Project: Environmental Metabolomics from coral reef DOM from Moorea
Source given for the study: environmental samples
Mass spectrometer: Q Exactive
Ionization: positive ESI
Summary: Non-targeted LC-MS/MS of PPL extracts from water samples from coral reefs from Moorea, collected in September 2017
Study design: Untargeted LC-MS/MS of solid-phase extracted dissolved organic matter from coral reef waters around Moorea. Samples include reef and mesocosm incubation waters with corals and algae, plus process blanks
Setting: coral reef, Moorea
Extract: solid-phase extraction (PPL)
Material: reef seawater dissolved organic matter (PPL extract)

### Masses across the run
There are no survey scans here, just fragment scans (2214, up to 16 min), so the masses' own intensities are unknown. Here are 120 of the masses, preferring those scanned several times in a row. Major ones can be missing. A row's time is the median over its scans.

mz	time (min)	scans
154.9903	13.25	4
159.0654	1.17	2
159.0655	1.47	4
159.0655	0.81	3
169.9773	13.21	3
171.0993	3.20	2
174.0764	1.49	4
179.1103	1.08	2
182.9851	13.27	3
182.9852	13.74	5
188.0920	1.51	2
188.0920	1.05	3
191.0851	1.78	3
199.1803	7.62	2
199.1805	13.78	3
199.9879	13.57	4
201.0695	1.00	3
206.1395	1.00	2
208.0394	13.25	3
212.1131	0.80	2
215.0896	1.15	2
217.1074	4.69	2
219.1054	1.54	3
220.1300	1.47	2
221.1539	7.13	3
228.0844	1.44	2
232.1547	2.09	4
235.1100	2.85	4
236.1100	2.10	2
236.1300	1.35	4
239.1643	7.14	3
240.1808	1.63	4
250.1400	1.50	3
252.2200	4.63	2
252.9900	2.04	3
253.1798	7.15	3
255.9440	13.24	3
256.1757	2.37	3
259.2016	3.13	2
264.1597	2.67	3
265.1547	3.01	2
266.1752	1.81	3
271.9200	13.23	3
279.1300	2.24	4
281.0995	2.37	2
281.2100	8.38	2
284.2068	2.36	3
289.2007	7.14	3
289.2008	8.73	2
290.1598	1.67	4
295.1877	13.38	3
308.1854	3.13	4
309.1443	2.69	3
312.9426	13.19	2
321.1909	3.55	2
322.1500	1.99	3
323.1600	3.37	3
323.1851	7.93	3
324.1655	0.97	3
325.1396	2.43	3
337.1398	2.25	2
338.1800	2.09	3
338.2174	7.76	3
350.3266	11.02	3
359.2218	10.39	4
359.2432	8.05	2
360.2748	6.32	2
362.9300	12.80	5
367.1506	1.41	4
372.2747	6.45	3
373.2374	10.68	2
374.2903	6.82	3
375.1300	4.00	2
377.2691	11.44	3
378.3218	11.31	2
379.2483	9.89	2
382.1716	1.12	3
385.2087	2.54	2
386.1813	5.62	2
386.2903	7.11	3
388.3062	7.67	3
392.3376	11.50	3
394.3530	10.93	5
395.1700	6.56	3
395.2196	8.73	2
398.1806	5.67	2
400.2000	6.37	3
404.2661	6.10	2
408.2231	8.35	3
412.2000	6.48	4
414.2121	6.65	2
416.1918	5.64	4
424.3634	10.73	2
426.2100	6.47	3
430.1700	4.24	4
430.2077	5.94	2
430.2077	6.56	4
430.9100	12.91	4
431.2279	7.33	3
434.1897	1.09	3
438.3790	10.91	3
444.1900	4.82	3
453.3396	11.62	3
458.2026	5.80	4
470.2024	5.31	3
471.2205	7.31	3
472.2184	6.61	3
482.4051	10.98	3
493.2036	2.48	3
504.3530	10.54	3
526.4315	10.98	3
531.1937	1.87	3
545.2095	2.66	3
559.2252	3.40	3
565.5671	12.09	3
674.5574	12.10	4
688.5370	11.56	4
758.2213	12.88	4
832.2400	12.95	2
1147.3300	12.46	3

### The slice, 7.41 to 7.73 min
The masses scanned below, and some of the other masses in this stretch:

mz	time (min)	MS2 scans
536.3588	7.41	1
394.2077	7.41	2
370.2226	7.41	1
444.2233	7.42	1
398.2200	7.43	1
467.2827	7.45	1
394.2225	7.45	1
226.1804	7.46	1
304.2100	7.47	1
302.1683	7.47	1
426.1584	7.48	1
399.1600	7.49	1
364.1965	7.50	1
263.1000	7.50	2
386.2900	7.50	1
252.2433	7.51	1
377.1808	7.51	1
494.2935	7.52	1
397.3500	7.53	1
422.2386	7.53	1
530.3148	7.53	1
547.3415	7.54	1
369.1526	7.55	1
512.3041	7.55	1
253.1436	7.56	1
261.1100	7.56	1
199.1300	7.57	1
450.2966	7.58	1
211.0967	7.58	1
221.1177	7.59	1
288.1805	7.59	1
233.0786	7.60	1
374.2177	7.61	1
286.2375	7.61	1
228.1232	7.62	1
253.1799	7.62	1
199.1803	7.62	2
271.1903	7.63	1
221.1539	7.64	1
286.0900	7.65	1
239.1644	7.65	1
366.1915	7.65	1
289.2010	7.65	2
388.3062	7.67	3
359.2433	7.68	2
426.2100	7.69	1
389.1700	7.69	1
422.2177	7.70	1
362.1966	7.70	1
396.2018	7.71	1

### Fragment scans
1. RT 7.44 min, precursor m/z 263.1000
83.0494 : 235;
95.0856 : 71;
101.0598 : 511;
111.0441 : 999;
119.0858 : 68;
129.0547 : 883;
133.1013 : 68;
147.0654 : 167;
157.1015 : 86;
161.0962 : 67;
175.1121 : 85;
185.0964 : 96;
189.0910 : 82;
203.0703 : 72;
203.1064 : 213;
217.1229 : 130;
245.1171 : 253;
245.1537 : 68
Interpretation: Low-mass fragments fit 147.0654 C6H11O4+, 129.0547 C6H9O3+, 111.0441 C6H7O2+, 101.0598 C5H9O2+, 95.0856 C7H11+, 83.0494 C5H7O+.

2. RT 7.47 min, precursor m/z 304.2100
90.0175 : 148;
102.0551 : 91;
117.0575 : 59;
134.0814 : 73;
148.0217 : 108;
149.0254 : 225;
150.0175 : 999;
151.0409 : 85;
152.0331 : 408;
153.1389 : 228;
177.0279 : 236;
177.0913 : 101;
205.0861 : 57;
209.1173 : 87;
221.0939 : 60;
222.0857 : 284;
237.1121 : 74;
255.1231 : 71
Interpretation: Low-mass fragments fit 153.1389 C9H17N2+, 102.0551 C4H8NO2+.

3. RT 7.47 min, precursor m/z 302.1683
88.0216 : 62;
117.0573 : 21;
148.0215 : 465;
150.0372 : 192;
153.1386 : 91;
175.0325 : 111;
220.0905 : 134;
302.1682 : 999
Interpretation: Tentative formulas, best first: C17H24N3S+ 0.87. The first would be C17H23N3S as [M+H]+. If C17H24N3S+: assigned product ions: 220.0905 C11H14N3S+, 175.0325 C9H7N2S+, 153.1386 C9H17N2+, 150.0372 C8H8NS+, 148.0215 C8H6NS+, 88.0216 C3H6NS+.

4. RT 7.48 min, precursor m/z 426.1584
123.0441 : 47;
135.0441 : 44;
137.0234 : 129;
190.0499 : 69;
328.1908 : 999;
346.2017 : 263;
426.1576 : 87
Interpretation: Ion formula probably C20H28NO7S+.
Peak formulas, by exact mass:
  m/z 123.0441 C7H7O2+
  m/z 135.0441 C8H7O2+
  m/z 137.0234 C7H5O3+
  m/z 190.0499 C10H8NO3+
  m/z 328.1908 C20H26NO3+ loss of H2O4S
  m/z 346.2017 C20H28NO4+ loss of SO3
  m/z 426.1576 C20H28NO7S+ precursor

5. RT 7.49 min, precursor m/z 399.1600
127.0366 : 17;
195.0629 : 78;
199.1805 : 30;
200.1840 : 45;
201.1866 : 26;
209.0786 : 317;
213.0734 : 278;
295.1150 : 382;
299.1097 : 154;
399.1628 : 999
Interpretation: Ion formula probably C17H28NaO9+.
Peak formulas, by exact mass:
  m/z 127.0366 C4H8NaO3+
  m/z 195.0629 C8H12NaO4+
  m/z 209.0786 C9H14NaO4+ loss of C8H14O5
  m/z 213.0734 C8H14NaO5+ loss of C9H14O4
  m/z 295.1150 C13H20NaO6+ loss of C4H8O3
  m/z 299.1097 C12H20NaO7+ loss of C5H8O2
  m/z 399.1628 C17H28NaO9+ precursor

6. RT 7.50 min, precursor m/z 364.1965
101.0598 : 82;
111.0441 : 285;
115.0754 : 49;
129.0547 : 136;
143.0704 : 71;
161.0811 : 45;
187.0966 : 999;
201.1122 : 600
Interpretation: Ion C16H30NO8+, likely [M+NH4]+ of C16H26O8; structure open. Likely class: Carboxylic acids and derivatives.
Peak formulas, by exact mass:
  m/z 101.0598 C5H9O2+
  m/z 111.0441 C6H7O2+
  m/z 115.0754 C6H11O2+
  m/z 129.0547 C6H9O3+
  m/z 143.0704 C7H11O3+
  m/z 161.0811 C7H13O4+
  m/z 187.0966 C9H15O4+ loss of C7H15NO4
  m/z 201.1122 C10H17O4+ loss of C6H13NO4

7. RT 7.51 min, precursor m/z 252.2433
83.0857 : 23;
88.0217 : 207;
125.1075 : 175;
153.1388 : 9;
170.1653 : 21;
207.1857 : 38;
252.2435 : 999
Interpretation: Ion C15H30N3+, likely [M+H]+ of C15H29N3; structure open.
Peak formulas, by exact mass:
  m/z 83.0857 C6H11+ loss of C9H19N3
  m/z 125.1075 C7H13N2+ loss of C8H17N
  m/z 153.1388 C9H17N2+ loss of C6H13N
  m/z 170.1653 C9H20N3+ loss of C6H10
  m/z 207.1857 C13H23N2+ loss of C2H7N
  m/z 252.2435 C15H30N3+ precursor
Structure candidates for C15H29N3 [M+H]+, most likely first:
  2,3-dicyclohexyl-1,1-dimethylguanidine, CN(C)C(=NC1CCCCC1)NC1CCCCC1 0.51
  none of these 0.49

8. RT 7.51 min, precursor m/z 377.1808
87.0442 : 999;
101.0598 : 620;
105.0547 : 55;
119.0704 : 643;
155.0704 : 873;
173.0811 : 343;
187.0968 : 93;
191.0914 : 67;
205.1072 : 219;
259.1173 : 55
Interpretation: Ion formula C17H29O9+; adduct and structure open. Likely class: Carboxylic acids and derivatives.
Peak formulas, by exact mass:
  m/z 87.0442 C4H7O2+
  m/z 101.0598 C5H9O2+
  m/z 105.0547 C4H9O3+
  m/z 119.0704 C5H11O3+
  m/z 155.0704 C8H11O3+
  m/z 173.0811 C8H13O4+
  m/z 187.0968 C9H15O4+ loss of C8H14O5
  m/z 191.0914 C8H15O5+ loss of C9H14O4
  m/z 205.1072 C9H17O5+ loss of C8H12O4
  m/z 259.1173 C12H19O6+ loss of C5H10O3

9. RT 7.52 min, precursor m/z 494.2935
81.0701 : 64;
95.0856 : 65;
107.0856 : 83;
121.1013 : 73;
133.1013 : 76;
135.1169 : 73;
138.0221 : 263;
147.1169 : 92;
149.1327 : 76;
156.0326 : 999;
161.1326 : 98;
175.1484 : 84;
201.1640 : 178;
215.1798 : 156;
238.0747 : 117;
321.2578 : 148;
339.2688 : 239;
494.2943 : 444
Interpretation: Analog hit: (((7a,12b)-7,12-dihydroxy-24-oxocholan-24-yl)amino)ethanesulfonic acid | CC(CCC(=O)NCCS(=O)(=O)O)C1CCC2C3C(O)CC4CCCCC4(C)C3CC(O)C12C | [M+H-2H2O]+ | delta +30.0106 | +CH2O. That gives C27H44NO5S+. The link is tentative.
Peak formulas, by exact mass:
  m/z 81.0701 C6H9+
  m/z 95.0856 C7H11+
  m/z 107.0856 C8H11+
  m/z 121.1013 C9H13+
  m/z 133.1013 C10H13+
  m/z 135.1169 C10H15+
  m/z 138.0221 C3H8NO3S+
  m/z 147.1169 C11H15+
  m/z 149.1327 C11H17+
  m/z 156.0326 C3H10NO4S+
  m/z 161.1326 C12H17+
  m/z 175.1484 C13H19+
  m/z 201.1640 C15H21+
  m/z 215.1798 C16H23+
  m/z 238.0747 C8H16NO5S+
  m/z 321.2578 C24H33+
  m/z 339.2688 C24H35O+ loss of C3H9NO4S
  m/z 494.2943 C27H44NO5S+ precursor

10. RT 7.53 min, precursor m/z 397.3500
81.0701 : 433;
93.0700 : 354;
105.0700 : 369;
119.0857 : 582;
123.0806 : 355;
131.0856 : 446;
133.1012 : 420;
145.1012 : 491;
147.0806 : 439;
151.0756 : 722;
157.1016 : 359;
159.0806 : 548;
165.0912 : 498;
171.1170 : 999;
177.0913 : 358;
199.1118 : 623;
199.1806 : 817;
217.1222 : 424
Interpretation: Possibly a dimer of the ion at 199.1806. Low-mass fragments fit 171.1170 C13H15+, 165.0912 C10H13O2+, 157.1016 C12H13+, 151.0756 C9H11O2+, 145.1012 C11H13+, 133.1012 C10H13+, 131.0856 C10H11+, 123.0806 C8H11O+, 119.0857 C9H11+, 105.0700 C8H9+, 93.0700 C7H9+, 81.0701 C6H9+.

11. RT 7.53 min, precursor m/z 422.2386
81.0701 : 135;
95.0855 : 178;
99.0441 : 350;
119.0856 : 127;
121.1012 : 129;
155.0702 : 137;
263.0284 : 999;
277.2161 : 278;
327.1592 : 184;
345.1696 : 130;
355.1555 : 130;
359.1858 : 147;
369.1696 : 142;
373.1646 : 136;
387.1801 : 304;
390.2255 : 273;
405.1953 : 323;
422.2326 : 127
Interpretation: Ion formula C19H36NO9+; adduct and structure open. A better scan would help confirm this.

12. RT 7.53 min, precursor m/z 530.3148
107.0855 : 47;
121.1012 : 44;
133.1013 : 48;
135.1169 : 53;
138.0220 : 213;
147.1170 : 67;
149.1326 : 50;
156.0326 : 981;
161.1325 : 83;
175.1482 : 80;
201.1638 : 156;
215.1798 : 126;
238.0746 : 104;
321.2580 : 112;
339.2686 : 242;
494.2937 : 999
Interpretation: Level 3: related to the [M+H]+ ion of a known compound, CC(CCC(=O)NC(CCS(=O)(=O)O)C(=O)O)C1CCC2C3C(O)CC4CC(O)CCC4(C)C3CCC12C, with -CO (-27.9949 Da). Likely C27H47NO7S, observed as [M+H]+. The formula is firmer than the structure.
Peak formulas, by exact mass:
  m/z 107.0855 C8H11+
  m/z 121.1012 C9H13+
  m/z 133.1013 C10H13+
  m/z 135.1169 C10H15+
  m/z 138.0220 C3H8NO3S+
  m/z 147.1170 C11H15+
  m/z 149.1326 C11H17+
  m/z 156.0326 C3H10NO4S+
  m/z 161.1325 C12H17+
  m/z 175.1482 C13H19+
  m/z 201.1638 C15H21+
  m/z 215.1798 C16H23+
  m/z 238.0746 C8H16NO5S+
  m/z 321.2580 C24H33+
  m/z 339.2686 C24H35O+
  m/z 494.2937 C27H44NO5S+ loss of 2 H2O

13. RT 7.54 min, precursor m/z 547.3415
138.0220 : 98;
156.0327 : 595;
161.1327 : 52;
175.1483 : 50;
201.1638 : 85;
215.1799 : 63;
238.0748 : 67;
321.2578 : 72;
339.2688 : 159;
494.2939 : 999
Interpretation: Elutes with scan 12, and together they fit one molecule, C27H47NO7S, as [M+H]+ there and [M+NH4]+ here. The ion is then C27H51N2O7S+.
Peak formulas, by exact mass:
  m/z 138.0220 C3H8NO3S+
  m/z 156.0327 C3H10NO4S+
  m/z 161.1327 C12H17+
  m/z 175.1483 C13H19+
  m/z 201.1638 C15H21+
  m/z 215.1799 C16H23+
  m/z 238.0748 C8H16NO5S+
  m/z 339.2688 C24H35O+
  m/z 494.2939 C27H44NO5S+ loss of 2 H2O + NH3

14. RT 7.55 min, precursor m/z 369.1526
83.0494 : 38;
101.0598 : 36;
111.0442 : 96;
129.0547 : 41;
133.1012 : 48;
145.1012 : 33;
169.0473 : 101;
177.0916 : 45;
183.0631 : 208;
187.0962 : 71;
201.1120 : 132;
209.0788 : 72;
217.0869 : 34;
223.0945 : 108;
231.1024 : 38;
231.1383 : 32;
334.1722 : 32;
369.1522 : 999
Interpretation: Comes out with scan 6, and together they fit one molecule, C16H26O8, as [M+NH4]+ there and [M+Na]+ here. So this ion is probably C16H26NaO8+.
Peak formulas, by exact mass:
  m/z 83.0494 C5H7O+
  m/z 101.0598 C5H9O2+
  m/z 111.0442 C6H7O2+
  m/z 129.0547 C6H9O3+
  m/z 133.1012 C10H13+
  m/z 145.1012 C11H13+
  m/z 169.0473 C6H10NaO4+
  m/z 177.0916 C11H13O2+
  m/z 183.0631 C7H12NaO4+ loss of C9H14O4
  m/z 187.0962 C9H15O4+ loss of C7H11NaO4
  m/z 201.1120 C10H17O4+ loss of C6H9NaO4
  m/z 209.0788 C9H14NaO4+ loss of C7H12O4
  m/z 217.0869 C13H13O3+
  m/z 223.0945 C10H16NaO4+ loss of C6H10O4
  m/z 231.1024 C14H15O3+
  m/z 231.1383 C15H19O2+
  m/z 369.1522 C16H26NaO8+ precursor

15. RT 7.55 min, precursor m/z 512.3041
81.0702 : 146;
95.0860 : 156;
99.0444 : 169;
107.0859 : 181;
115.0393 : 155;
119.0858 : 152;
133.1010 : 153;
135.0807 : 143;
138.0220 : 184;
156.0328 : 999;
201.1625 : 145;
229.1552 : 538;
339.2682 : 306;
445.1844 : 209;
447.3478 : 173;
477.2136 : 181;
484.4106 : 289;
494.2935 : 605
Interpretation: Ion formula C27H46NO6S+; adduct and structure open. Likely class: Steroids and steroid derivatives.
Peak formulas, by exact mass:
  m/z 81.0702 C6H9+
  m/z 95.0860 C7H11+
  m/z 99.0444 C5H7O2+
  m/z 107.0859 C8H11+
  m/z 115.0393 C5H7O3+
  m/z 119.0858 C9H11+
  m/z 133.1010 C10H13+
  m/z 135.0807 C9H11O+
  m/z 138.0220 C3H8NO3S+
  m/z 156.0328 C3H10NO4S+
  m/z 339.2682 C24H35O+
  m/z 494.2935 C27H44NO5S+ loss of H2O

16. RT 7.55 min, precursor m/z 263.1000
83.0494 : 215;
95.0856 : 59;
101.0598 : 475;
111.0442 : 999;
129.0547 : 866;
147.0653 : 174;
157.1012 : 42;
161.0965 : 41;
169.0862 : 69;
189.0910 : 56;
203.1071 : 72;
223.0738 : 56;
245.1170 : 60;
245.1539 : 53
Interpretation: Low-mass fragments fit 169.0862 C9H13O3+, 147.0653 C6H11O4+, 129.0547 C6H9O3+, 111.0442 C6H7O2+, 101.0598 C5H9O2+, 95.0856 C7H11+, 83.0494 C5H7O+.

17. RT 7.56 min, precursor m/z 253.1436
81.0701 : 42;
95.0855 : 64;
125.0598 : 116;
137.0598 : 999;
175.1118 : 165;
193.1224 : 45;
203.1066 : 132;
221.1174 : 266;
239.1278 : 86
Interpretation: Ion C14H21O4+, likely [M+H]+ of C14H20O4; structure open.
Peak formulas, by exact mass:
  m/z 81.0701 C6H9+ loss of C8H12O4
  m/z 95.0855 C7H11+ loss of C7H10O4
  m/z 125.0598 C7H9O2+ loss of C7H12O2
  m/z 137.0598 C8H9O2+ loss of C6H12O2
  m/z 175.1118 C12H15O+ loss of C2H6O3
  m/z 193.1224 C12H17O2+ loss of C2H4O2
  m/z 203.1066 C13H15O2+
  m/z 221.1174 C13H17O3+ loss of CH4O
  m/z 239.1278 C13H19O4+ loss of CH2

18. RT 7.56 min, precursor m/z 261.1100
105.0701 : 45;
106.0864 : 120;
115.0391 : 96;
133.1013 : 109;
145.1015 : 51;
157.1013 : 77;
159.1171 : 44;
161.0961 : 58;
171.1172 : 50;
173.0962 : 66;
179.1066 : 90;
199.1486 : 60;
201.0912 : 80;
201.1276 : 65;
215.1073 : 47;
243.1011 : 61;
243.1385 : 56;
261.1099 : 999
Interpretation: Ion C13H18NaO4+, likely [M+Na]+ of C13H18O4; structure open.
Peak formulas, by exact mass:
  m/z 105.0701 C8H9+ loss of C5H9NaO4
  m/z 115.0391 C5H7O3+ loss of C8H11NaO
  m/z 133.1013 C10H13+ loss of C3H5NaO4
  m/z 145.1015 C11H13+ loss of C2H5NaO4
  m/z 157.1013 C12H13+
  m/z 159.1171 C12H15+ loss of CH3NaO4
  m/z 161.0961 C11H13O+ loss of C2H5NaO3
  m/z 173.0962 C12H13O+
  m/z 179.1066 C11H15O2+ loss of C2H3NaO2
  m/z 201.0912 C13H13O2+
  m/z 261.1099 C13H18NaO4+ precursor

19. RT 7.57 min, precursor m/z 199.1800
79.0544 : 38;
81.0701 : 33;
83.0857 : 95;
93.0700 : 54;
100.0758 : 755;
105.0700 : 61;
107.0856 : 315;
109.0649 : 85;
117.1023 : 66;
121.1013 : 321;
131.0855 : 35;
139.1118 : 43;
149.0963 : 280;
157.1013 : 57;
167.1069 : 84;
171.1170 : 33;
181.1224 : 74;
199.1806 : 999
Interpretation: Ion C11H23N2O+, likely [M+H]+ of C11H22N2O; structure open.
Peak formulas, by exact mass:
  m/z 79.0544 C6H7+
  m/z 81.0701 C6H9+ loss of C5H14N2O
  m/z 83.0857 C6H11+ loss of C5H12N2O
  m/z 93.0700 C7H9+
  m/z 100.0758 C5H10NO+ loss of C6H13N
  m/z 105.0700 C8H9+
  m/z 107.0856 C8H11+
  m/z 109.0649 C7H9O+
  m/z 117.1023 C5H13N2O+ loss of C6H10
  m/z 121.1013 C9H13+
  m/z 139.1118 C9H15O+ loss of C2H8N2
  m/z 199.1806 C11H23N2O+ precursor

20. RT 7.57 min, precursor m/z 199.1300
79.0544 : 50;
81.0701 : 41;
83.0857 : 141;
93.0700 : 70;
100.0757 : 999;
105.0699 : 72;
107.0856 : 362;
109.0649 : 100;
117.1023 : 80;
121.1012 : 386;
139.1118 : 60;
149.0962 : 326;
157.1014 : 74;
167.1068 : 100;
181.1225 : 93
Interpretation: Ion formula C11H19O3+; adduct and structure open.
Peak formulas, by exact mass:
  m/z 79.0544 C6H7+ loss of C5H12O3
  m/z 81.0701 C6H9+ loss of C5H10O3
  m/z 83.0857 C6H11+ loss of C5H8O3
  m/z 93.0700 C7H9+ loss of C4H10O3
  m/z 105.0699 C8H9+
  m/z 107.0856 C8H11+ loss of C3H8O3
  m/z 109.0649 C7H9O+ loss of C4H10O2
  m/z 121.1012 C9H13+ loss of C2H6O3
  m/z 139.1118 C9H15O+ loss of C2H4O2
  m/z 149.0962 C10H13O+
  m/z 167.1068 C10H15O2+ loss of CH4O
  m/z 181.1225 C11H17O2+ loss of H2O

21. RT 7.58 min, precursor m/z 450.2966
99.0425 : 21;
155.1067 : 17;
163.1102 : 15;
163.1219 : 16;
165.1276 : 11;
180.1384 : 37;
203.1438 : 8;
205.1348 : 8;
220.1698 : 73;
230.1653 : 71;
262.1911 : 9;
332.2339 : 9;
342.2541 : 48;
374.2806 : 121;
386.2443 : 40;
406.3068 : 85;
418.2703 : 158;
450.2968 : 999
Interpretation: Ion C24H40N3O5+, likely [M+H]+ of C24H39N3O5; structure open.
Peak formulas, by exact mass:
  m/z 155.1067 C9H15O2+
  m/z 165.1276 C11H17O+
  m/z 180.1384 C11H18NO+
  m/z 203.1438 C14H19O+
  m/z 220.1698 C14H22NO+
  m/z 230.1653 C14H20N3+
  m/z 262.1911 C15H24N3O+ loss of C9H16O4
  m/z 332.2339 C19H30N3O2+ loss of C5H10O3
  m/z 342.2541 C21H32N3O+ loss of C3H8O4
  m/z 374.2806 C22H36N3O2+ loss of C2H4O3
  m/z 386.2443 C22H32N3O3+
  m/z 406.3068 C23H40N3O3+ loss of CO2
  m/z 418.2703 C23H36N3O4+ loss of CH4O
  m/z 450.2968 C24H40N3O5+ precursor

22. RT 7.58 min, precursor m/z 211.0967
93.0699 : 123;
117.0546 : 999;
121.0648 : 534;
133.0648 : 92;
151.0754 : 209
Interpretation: Ion C11H15O4+, likely [M+H]+ of C11H14O4; structure open. Likely class: Phenol ethers.
Peak formulas, by exact mass:
  m/z 93.0699 C7H9+ loss of C4H6O4
  m/z 117.0546 C5H9O3+ loss of C6H6O
  m/z 121.0648 C8H9O+ loss of C3H6O3
  m/z 133.0648 C9H9O+ loss of C2H6O3
  m/z 151.0754 C9H11O2+ loss of C2H4O2

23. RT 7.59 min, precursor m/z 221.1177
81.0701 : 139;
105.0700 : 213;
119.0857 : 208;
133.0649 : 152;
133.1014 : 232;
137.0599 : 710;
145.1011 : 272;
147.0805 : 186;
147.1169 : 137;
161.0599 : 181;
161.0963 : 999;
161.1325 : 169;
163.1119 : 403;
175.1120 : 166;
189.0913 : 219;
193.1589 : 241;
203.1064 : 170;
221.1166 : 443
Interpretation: Ion formula C13H17O3+; adduct and structure open.
Peak formulas, by exact mass:
  m/z 81.0701 C6H9+ loss of C7H8O3
  m/z 105.0700 C8H9+ loss of C5H8O3
  m/z 119.0857 C9H11+ loss of C4H6O3
  m/z 133.0649 C9H9O+ loss of C4H8O2
  m/z 133.1014 C10H13+ loss of C3H4O3
  m/z 137.0599 C8H9O2+ loss of C5H8O
  m/z 145.1011 C11H13+ loss of C2H4O3
  m/z 147.0805 C10H11O+ loss of C3H6O2
  m/z 147.1169 C11H15+ loss of C2H2O3
  m/z 161.0599 C10H9O2+ loss of C3H8O
  m/z 161.0963 C11H13O+ loss of C2H4O2
  m/z 163.1119 C11H15O+ loss of C2H2O2
  m/z 175.1120 C12H15O+ loss of CH2O2
  m/z 189.0913 C12H13O2+ loss of CH4O
  m/z 203.1064 C13H15O2+ loss of H2O
  m/z 221.1166 C13H17O3+ precursor

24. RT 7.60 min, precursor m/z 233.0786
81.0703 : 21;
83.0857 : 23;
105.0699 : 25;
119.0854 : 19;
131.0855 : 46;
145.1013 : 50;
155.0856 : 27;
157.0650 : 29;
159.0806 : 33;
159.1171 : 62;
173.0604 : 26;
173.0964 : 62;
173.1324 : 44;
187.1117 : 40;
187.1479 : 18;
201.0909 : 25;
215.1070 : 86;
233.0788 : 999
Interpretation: Elutes with scan 22, and together they fit one molecule, C11H14O4, as [M+H]+ there and [M+Na]+ here. The ion is then C11H14NaO4+.
Peak formulas, by exact mass:
  m/z 81.0703 C6H9+ loss of C5H5NaO4
  m/z 83.0857 C6H11+ loss of C5H3NaO4
  m/z 105.0699 C8H9+ loss of C3H5NaO4
  m/z 119.0854 C9H11+ loss of C2H3NaO4
  m/z 131.0855 C10H11+ loss of CH3NaO4
  m/z 157.0650 C11H9O+
  m/z 159.0806 C11H11O+
  m/z 173.0604 C11H9O2+
  m/z 233.0788 C11H14NaO4+ precursor

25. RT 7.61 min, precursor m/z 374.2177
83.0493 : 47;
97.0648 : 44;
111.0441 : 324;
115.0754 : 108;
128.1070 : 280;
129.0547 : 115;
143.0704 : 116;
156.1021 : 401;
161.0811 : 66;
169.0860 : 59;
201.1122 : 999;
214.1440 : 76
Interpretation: Ion formula probably C18H32NO7+.
Peak formulas, by exact mass:
  m/z 83.0493 C5H7O+
  m/z 97.0648 C6H9O+
  m/z 111.0441 C6H7O2+
  m/z 115.0754 C6H11O2+
  m/z 128.1070 C7H14NO+
  m/z 129.0547 C6H9O3+
  m/z 143.0704 C7H11O3+
  m/z 156.1021 C8H14NO2+
  m/z 161.0811 C7H13O4+
  m/z 169.0860 C9H13O3+
  m/z 201.1122 C10H17O4+ loss of C8H15NO3
  m/z 214.1440 C11H20NO3+ loss of C7H12O4

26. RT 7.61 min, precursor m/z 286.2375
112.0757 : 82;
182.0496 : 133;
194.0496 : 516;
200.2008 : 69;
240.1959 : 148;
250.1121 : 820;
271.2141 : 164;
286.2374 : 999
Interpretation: Ion formula probably C16H32NO3+. A better scan would help confirm this. Much of the strong signal is not assigned to this ion.

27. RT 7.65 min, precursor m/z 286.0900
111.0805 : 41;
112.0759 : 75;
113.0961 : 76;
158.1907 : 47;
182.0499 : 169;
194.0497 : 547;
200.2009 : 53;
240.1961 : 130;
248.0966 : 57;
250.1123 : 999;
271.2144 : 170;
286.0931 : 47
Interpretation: Mass differences fit HCl to 250.1123. Low-mass fragments fit 112.0759 C6H10NO+.

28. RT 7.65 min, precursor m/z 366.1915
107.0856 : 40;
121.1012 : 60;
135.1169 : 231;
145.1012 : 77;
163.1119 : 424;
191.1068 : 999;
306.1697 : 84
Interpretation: Ion formula C19H28NO6+; adduct and structure open.
Peak formulas, by exact mass:
  m/z 107.0856 C8H11+
  m/z 121.1012 C9H13+
  m/z 135.1169 C10H15+
  m/z 145.1012 C11H13+
  m/z 163.1119 C11H15O+
  m/z 191.1068 C12H15O2+ loss of C7H13NO4
  m/z 306.1697 C17H24NO4+ loss of C2H4O2

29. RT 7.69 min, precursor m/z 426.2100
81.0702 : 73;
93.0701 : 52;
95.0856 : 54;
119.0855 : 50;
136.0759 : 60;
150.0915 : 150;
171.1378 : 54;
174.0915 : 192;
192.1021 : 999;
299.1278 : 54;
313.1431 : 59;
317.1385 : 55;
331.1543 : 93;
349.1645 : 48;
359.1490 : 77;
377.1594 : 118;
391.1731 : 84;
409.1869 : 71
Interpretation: Low-mass fragments fit 171.1378 C10H19O2+, 150.0915 C9H12NO+, 136.0759 C8H10NO+, 119.0855 C9H11+, 95.0856 C7H11+, 93.0701 C7H9+, 81.0702 C6H9+. Tentative formulas, best first: C19H33NNaO8+ 0.20.

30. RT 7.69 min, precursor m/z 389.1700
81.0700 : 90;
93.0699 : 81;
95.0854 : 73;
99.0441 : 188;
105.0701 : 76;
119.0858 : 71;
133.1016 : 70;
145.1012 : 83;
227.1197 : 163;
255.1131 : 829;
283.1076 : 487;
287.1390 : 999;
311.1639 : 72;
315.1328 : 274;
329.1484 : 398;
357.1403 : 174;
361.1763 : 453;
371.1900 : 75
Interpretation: Ion C20H25N2O6+, likely [M+H]+ of C20H24N2O6; structure open.
Peak formulas, by exact mass:
  m/z 81.0700 C6H9+
  m/z 93.0699 C7H9+
  m/z 95.0854 C7H11+
  m/z 99.0441 C5H7O2+
  m/z 105.0701 C8H9+
  m/z 119.0858 C9H11+
  m/z 133.1016 C10H13+
  m/z 145.1012 C11H13+
  m/z 255.1131 C15H15N2O2+ loss of C5H10O4
  m/z 283.1076 C16H15N2O3+ loss of C4H10O3
  m/z 287.1390 C16H19N2O3+ loss of C4H6O3
  m/z 361.1763 C19H25N2O5+ loss of CO

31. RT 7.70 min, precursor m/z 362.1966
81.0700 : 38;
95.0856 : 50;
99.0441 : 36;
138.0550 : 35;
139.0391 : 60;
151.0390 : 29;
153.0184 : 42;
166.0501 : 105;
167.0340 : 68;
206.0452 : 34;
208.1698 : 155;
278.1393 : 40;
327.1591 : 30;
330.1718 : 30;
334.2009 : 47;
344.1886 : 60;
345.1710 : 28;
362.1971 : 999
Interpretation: Ion formula C20H28NO5+; adduct and structure open.
Peak formulas, by exact mass:
  m/z 81.0700 C6H9+
  m/z 95.0856 C7H11+
  m/z 99.0441 C5H7O2+
  m/z 138.0550 C7H8NO2+
  m/z 139.0391 C7H7O3+
  m/z 151.0390 C8H7O3+
  m/z 153.0184 C7H5O4+
  m/z 166.0501 C8H8NO3+ loss of C12H20O2
  m/z 167.0340 C8H7O4+ loss of C12H21NO
  m/z 206.0452 C10H8NO4+ loss of C10H20O
  m/z 208.1698 C13H22NO+ loss of C7H6O4
  m/z 278.1393 C15H20NO4+ loss of C5H8O
  m/z 327.1591 C20H23O4+ loss of H2O + NH3
  m/z 334.2009 C19H28NO4+ loss of CO
  m/z 345.1710 C20H25O5+ loss of NH3
  m/z 362.1971 C20H28NO5+ precursor

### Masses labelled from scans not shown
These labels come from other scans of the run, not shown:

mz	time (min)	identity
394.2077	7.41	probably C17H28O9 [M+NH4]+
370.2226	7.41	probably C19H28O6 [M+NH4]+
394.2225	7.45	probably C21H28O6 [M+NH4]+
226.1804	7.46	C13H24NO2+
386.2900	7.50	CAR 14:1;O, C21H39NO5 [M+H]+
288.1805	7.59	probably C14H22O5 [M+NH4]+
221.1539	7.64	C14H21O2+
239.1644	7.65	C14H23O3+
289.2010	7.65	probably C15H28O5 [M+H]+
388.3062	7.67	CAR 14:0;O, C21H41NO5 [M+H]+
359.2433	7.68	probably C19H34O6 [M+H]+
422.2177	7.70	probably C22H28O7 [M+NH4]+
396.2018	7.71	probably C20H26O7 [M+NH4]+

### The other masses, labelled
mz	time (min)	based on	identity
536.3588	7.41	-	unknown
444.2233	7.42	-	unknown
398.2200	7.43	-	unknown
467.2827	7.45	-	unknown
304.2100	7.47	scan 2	unknown
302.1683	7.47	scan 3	unknown
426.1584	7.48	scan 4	tentatively C20H28NO7S+
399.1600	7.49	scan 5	tentatively C17H28NaO9+
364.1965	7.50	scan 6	probably C16H26O8 [M+NH4]+
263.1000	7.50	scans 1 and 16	unknown
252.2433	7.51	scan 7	probably C15H29N3 [M+H]+
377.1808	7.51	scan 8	C17H29O9+
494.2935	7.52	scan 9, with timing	probably [M+H-2H2O]+ of the molecule that gives 530.3148 (C27H47NO7S)
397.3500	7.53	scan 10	unknown
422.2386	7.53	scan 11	probably C19H36NO9+
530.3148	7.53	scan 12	probably C27H47NO7S [M+H]+
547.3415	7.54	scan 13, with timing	probably [M+NH4]+ of the molecule that gives 530.3148 (C27H47NO7S)
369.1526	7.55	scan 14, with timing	probably [M+Na]+ of the molecule that gives 364.1965 (C16H26O8)
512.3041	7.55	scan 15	C27H46NO6S+
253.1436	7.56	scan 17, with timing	probably [M+H-H2O]+ of the molecule that gives 288.1805 (C14H22O5)
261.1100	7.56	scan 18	probably C13H18O4 [M+Na]+
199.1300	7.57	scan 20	C11H19O3+
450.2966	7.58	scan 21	probably C24H39N3O5 [M+H]+
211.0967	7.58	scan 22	probably C11H14O4 [M+H]+
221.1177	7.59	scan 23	C13H17O3+
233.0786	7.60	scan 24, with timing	probably [M+Na]+ of the molecule that gives 211.0967 (C11H14O4)
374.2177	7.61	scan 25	tentatively C18H32NO7+
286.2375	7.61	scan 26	tentatively C16H32NO3+ (the spectrum may be mixed)
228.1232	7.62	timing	probably [M+NH4]+ of the molecule that gives 211.0967 (C11H14O4)
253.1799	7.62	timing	probably [M+H-2H2O]+ of the molecule that gives 289.2010 (C15H28O5)
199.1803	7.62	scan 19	probably C11H22N2O [M+H]+
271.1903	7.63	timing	probably [M+H-H2O]+ of the molecule that gives 289.2010 (C15H28O5)
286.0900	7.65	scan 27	unknown
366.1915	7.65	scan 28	C19H28NO6+
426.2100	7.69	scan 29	unknown
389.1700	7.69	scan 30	probably C20H24N2O6 [M+H]+
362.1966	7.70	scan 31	C20H28NO5+

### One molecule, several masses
- At 7.50 min, 2 masses probably come from one molecule, C16H26O8: 364.1965 [M+NH4]+ and 369.1526 [M+Na]+.
- At 7.53 min, 3 masses probably come from one molecule, C27H47NO7S: 530.3148 [M+H]+, 547.3415 [M+NH4]+ and 494.2935 [M+H-2H2O]+.
- At 7.58 min, 3 masses probably come from one molecule, C11H14O4: 211.0967 [M+H]+, 233.0786 [M+Na]+ and 228.1232 [M+NH4]+.
- At 7.59 min, 2 masses probably come from one molecule, C14H22O5: 288.1805 [M+NH4]+ and 253.1436 [M+H-H2O]+.
- At 7.65 min, 3 masses probably come from one molecule, C15H28O5: 289.2010 [M+H]+, 271.1903 [M+H-H2O]+ and 253.1799 [M+H-2H2O]+.